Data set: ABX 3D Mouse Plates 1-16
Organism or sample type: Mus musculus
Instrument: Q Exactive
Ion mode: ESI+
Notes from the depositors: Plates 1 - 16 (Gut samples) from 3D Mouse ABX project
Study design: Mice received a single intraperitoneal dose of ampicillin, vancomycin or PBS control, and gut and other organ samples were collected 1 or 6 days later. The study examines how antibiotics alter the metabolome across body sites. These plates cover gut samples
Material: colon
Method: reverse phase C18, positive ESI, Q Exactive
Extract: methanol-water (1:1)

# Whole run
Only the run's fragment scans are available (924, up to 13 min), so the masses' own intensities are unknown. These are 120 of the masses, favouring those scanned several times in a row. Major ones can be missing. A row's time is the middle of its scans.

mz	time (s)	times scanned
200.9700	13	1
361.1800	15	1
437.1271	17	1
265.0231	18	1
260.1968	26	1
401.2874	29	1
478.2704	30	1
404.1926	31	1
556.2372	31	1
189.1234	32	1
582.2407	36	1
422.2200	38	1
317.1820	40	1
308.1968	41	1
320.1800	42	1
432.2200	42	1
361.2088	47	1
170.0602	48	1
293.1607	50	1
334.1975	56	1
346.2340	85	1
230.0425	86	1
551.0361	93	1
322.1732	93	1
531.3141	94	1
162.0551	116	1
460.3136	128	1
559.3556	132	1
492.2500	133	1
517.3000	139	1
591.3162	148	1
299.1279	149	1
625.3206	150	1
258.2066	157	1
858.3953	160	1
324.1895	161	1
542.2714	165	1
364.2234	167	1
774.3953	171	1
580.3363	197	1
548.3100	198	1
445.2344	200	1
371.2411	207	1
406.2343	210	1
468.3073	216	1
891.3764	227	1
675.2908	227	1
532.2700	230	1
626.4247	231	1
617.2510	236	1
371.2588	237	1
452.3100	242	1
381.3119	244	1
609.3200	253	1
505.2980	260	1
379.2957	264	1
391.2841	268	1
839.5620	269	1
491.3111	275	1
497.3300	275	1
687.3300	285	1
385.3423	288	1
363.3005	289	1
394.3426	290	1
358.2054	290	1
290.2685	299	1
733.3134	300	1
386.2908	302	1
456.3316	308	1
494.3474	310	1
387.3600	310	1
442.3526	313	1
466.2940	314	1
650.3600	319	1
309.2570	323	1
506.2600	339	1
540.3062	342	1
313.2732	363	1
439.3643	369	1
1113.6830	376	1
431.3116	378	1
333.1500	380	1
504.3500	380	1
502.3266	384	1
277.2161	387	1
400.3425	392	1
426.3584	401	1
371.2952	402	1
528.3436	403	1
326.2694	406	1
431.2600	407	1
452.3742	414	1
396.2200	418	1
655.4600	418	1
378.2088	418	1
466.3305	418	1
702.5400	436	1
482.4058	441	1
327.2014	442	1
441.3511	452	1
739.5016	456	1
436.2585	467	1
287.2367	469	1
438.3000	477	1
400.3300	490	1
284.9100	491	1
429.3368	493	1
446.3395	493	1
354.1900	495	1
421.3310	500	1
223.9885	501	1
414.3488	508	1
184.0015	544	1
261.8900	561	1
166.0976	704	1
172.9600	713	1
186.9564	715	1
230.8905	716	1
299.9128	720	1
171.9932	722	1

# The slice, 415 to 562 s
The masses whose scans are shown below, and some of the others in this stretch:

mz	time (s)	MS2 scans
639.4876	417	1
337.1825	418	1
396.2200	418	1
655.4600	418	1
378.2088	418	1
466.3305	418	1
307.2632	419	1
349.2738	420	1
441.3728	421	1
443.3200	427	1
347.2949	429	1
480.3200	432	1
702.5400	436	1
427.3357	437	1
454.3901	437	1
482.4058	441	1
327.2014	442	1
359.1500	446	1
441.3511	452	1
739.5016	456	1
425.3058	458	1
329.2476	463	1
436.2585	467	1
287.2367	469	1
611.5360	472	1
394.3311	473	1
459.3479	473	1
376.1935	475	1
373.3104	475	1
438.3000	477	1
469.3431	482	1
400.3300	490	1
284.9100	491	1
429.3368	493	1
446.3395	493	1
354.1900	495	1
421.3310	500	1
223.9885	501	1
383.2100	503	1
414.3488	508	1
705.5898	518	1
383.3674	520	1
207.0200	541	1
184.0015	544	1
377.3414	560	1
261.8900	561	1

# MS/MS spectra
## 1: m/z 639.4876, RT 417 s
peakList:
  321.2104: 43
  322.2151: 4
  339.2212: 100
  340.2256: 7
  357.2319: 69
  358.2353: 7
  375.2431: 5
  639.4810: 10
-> Ranked ion formulas (unconfirmed): C34H73O6P2+, score 0.35. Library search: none.

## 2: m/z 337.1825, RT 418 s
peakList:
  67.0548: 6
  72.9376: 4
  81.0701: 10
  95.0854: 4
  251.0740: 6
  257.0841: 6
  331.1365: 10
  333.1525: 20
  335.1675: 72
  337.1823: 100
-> Fragments with one fitting formula: 95.0854 C7H11+, 81.0701 C6H9+, 67.0548 C5H7+. Ranked ion formulas (unconfirmed): C19H29O3S+, score 0.18. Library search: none.

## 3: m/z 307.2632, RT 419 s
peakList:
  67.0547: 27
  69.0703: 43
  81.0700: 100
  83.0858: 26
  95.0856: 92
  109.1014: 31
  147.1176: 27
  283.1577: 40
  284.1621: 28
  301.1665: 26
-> Ion formula C20H35O2+; adduct and structure open.
Annotated peaks: 147.1176 = C11H15+ (C9H20O2 lost); 109.1014 = C8H13+ (C12H22O2 lost); 95.0856 = C7H11+; 83.0858 = C6H11+; 81.0700 = C6H9+; 69.0703 = C5H9+; 67.0547 = C5H7+

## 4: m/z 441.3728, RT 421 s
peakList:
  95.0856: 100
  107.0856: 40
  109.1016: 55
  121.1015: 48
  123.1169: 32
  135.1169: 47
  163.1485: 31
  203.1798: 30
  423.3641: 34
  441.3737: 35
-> Likely formula C30H48O2 ([M+H]+, ion C30H49O2+).
Chance of each structure: Soyaspongenol C, CC1(C)C=CC2(C)CCC3(C)C(=CCC4C5(C)CCC(O)C(C)(CO)C5CCC43C)C2C1 as [M+H]+, p=0.29; soyasapogenol B, CC1(C)CC(O)C2(C)CCC3(C)C(=CCC4C5(C)CCC(O)C(C)(CO)C5CCC43C)C2C1 as [M+H-H2O]+, p=0.08; CC1C(=O)CCC2C1(C)CCC1C2(C)CCC2(C)C3CC(C)(CO)CCC3(CO)CCC12C as [M+H-H2O]+, p=0.03; not listed, p=0.60
Annotated peaks: 441.3737 = precursor; 423.3641 = C30H47O+ (H2O lost); 203.1798 = C15H23+; 163.1485 = C12H19+; 135.1169 = C10H15+; 123.1169 = C9H15+; 121.1015 = C9H13+; 109.1016 = C8H13+; 107.0856 = C8H11+; 95.0856 = C7H11+

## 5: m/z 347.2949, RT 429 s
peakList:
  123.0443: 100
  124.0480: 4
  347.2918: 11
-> Ion formula C23H39O2+; adduct and structure open.
Chance of each structure for C23H38O2 [M+H]+: 2-heptadecylcyclohexa-2,5-diene-1,4-dione, CCCCCCCCCCCCCCCCCC1=CC(=O)C=CC1=O, p=0.28; 4-[(Z)-heptadec-10-enyl]benzene-1,2-diol, CCCCCCC=CCCCCCCCCCc1ccc(O)c(O)c1, p=0.09; heptadecenylresorcinol, CCCCCCCCCCCCCCCC=Cc1c(O)cccc1O, p=0.03; not listed, p=0.60
Annotated peaks: 347.2918 = precursor; 123.0443 = C7H7O2+

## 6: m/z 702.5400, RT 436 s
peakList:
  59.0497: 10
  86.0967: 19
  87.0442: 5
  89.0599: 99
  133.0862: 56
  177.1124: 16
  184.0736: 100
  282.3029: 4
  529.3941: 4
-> Precursor ion composition C39H77NO7P+; no structure assigned.
Annotated peaks: 184.0736 = C5H15NO4P+; 87.0442 = C4H7O2+; 86.0967 = C5H12N+; 59.0497 = C3H7O+

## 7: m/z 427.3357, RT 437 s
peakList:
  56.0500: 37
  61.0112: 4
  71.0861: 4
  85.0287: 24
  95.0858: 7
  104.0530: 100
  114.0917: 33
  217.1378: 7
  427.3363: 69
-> Tentative composition C24H47N2O2S+. Another ion of the same compound would help confirm this.
Annotated peaks: 427.3363 = precursor; 217.1378 = C10H21N2OS+; 114.0917 = C6H12NO+; 104.0530 = C4H10NS+; 95.0858 = C7H11+; 85.0287 = C4H5O2+; 56.0500 = C3H6N+

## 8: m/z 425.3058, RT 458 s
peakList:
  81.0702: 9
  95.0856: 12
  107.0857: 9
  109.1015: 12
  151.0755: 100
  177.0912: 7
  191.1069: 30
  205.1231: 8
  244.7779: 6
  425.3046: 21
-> Ion formula C28H41O3+; adduct and structure open.
Annotated peaks: 425.3046 = precursor; 205.1231 = C13H17O2+; 191.1069 = C12H15O2+; 177.0912 = C11H13O2+; 151.0755 = C9H11O2+; 109.1015 = C8H13+; 107.0857 = C8H11+; 95.0856 = C7H11+; 81.0702 = C6H9+

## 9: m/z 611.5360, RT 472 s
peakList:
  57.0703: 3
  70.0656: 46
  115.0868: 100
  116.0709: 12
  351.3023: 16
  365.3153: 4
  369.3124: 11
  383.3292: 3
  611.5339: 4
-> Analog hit: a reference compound | CCCCCCCCCCCCCCC(=O)OC(CCCCCCC)CCCCCCC(=O)NC(CCCN)C(=O)O | [M+H]+ | delta +14.0157 | +CH2. Formula C36H70N2O5, [M+H]+. Likely change: one more CH2 (methylated form or homolog). The link is tentative.
Annotated peaks: 611.5339 = precursor; 383.3292 = C22H43N2O3+; 369.3124 = C21H41N2O3+; 351.3023 = C21H39N2O2+; 116.0709 = C5H10NO2+; 115.0868 = C5H11N2O+; 70.0656 = C4H8N+

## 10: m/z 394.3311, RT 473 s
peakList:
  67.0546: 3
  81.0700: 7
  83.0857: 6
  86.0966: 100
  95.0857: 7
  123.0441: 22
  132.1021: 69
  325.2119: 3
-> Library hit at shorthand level: FA 18:2 amide of leucine | C24H43NO3 | [M+H]+.
Annotated peaks: 132.1021 = C6H14NO2+; 123.0441 = C7H7O2+; 95.0857 = C7H11+; 86.0966 = C5H12N+; 83.0857 = C6H11+; 81.0700 = C6H9+; 67.0546 = C5H7+

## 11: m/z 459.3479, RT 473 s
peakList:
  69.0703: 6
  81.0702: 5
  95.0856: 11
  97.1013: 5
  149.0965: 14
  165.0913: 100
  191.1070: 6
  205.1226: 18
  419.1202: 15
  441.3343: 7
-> Ion formula C29H47O4+; adduct and structure open. Class: Prenol lipids.
Annotated peaks: 205.1226 = C13H17O2+; 191.1070 = C12H15O2+; 165.0913 = C10H13O2+; 149.0965 = C10H13O+; 97.1013 = C7H13+; 95.0856 = C7H11+; 81.0702 = C6H9+; 69.0703 = C5H9+

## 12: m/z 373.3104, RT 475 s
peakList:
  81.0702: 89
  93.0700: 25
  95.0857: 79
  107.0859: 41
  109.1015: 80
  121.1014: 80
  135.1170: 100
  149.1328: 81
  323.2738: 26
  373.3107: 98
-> Ion formula C25H41O2+; adduct and structure open. Class: Steroids and steroid derivatives.
Chance of each structure: COC(=O)CCC(C)C1CCC2C3CCC4CC(O)CCC4(C)C3CCC12C as [M+H-H2O]+, p=0.38; COC(=O)CCC(C)C1CCC2C3CCC4CCCCC4(C)C3=CCC12C as [M+H]+, p=0.07; COC(=O)CCC(C)C1CCC2C3CCC4CCC(O)CC4(C)C3CCC12C as [M+H-H2O]+, p=0.03; CC(CCC(=O)OCO)C1CCC2C3CCC4CCCCC4(C)C3CCC12C as [M+H-H2O]+, p=0.03; COC(=O)CCC(C)C1CCC2C3CCC4(O)CCCCC4(C)C3CCC12C as [M+H-H2O]+, p=0.03; not listed, p=0.46
Annotated peaks: 373.3107 = precursor; 323.2738 = C24H35+; 149.1328 = C11H17+; 135.1170 = C10H15+; 121.1014 = C9H13+; 109.1015 = C8H13+; 107.0859 = C8H11+; 95.0857 = C7H11+; 93.0700 = C7H9+; 81.0702 = C6H9+

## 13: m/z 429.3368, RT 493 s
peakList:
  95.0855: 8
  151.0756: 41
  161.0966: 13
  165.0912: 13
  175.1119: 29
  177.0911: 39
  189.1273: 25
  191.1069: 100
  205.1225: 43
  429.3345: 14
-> Ion formula C28H45O3+; adduct and structure open. Class: Prenol lipids.
Annotated peaks: 429.3345 = precursor; 205.1225 = C13H17O2+; 191.1069 = C12H15O2+; 189.1273 = C13H17O+; 177.0911 = C11H13O2+; 175.1119 = C12H15O+; 165.0912 = C10H13O2+; 161.0966 = C11H13O+; 151.0756 = C9H11O2+; 95.0855 = C7H11+

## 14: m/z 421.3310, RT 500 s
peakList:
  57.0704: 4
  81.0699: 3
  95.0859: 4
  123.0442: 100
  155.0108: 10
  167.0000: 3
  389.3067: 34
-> Likely formula C26H44O4 ([M+H]+, ion C26H45O4+).
Annotated peaks: 389.3067 = C25H41O3+ (CH4O lost); 123.0442 = C7H7O2+

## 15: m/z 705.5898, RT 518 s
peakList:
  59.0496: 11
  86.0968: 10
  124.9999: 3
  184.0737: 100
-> [M+H]+ of SM 34:0;O2, C39H81N2O6P (rule-based lipid annotation).
Annotated peaks: 184.0737 = C5H15NO4P+; 86.0968 = C5H12N+; 59.0496 = C3H7O+

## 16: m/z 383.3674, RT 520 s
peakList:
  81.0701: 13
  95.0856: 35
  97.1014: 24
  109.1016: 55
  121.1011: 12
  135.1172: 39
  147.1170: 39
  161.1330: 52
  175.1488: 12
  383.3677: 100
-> Ion formula C28H47+; adduct and structure open. Class: Steroids and steroid derivatives.
Annotated peaks: 383.3677 = precursor; 175.1488 = C13H19+; 161.1330 = C12H17+; 147.1170 = C11H15+; 135.1172 = C10H15+; 121.1011 = C9H13+; 109.1016 = C8H13+; 97.1014 = C7H13+; 95.0856 = C7H11+; 81.0701 = C6H9+

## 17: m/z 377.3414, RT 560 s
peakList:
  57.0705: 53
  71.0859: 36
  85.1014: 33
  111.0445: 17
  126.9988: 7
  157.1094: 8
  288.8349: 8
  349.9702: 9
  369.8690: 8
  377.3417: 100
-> [M+H]+ of C25H44O2; a weak lead is 5-Nonadecylresorcinol, CCCCCCCCCCCCCCCCCCCc1cc(O)cc(O)c1 or something close to it. Class: Phenols.
Annotated peaks: 377.3417 = precursor; 111.0445 = C6H7O2+; 85.1014 = C6H13+; 71.0859 = C5H11+; 57.0705 = C4H9+

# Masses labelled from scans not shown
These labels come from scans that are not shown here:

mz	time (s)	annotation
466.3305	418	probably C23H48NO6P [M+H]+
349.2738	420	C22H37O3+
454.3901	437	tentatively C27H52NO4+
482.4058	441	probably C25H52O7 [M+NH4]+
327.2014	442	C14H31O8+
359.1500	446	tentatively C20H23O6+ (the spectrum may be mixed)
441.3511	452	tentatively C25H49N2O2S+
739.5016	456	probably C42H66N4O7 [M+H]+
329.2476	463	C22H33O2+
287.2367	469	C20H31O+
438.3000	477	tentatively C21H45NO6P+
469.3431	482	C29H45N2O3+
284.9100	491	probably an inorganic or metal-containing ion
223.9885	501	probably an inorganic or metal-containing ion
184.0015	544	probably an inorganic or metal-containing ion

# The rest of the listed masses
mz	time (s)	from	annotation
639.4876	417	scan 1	unknown
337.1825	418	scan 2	unknown
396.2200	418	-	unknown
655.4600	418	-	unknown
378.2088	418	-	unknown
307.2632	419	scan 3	C20H35O2+
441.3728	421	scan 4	probably C30H48O2 [M+H]+
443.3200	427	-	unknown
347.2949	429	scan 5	C23H39O2+
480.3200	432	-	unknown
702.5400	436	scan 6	C39H77NO7P+
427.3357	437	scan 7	tentatively C24H47N2O2S+
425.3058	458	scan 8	C28H41O3+
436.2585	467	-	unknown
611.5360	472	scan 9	probably C36H70N2O5 [M+H]+
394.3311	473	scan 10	putatively FA 18:2 amide of leucine, C24H43NO3 [M+H]+
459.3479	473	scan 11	C29H47O4+
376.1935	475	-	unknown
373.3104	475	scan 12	C25H41O2+
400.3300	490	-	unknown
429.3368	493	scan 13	C28H45O3+
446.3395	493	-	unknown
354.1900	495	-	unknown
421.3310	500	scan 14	probably C26H44O4 [M+H]+
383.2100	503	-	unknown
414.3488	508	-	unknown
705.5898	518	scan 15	SM 34:0;O2, C39H81N2O6P [M+H]+
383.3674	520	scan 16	C28H47+
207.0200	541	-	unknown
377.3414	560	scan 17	tentatively 5-Nonadecylresorcinol or an isomer, C25H44O2 [M+H]+
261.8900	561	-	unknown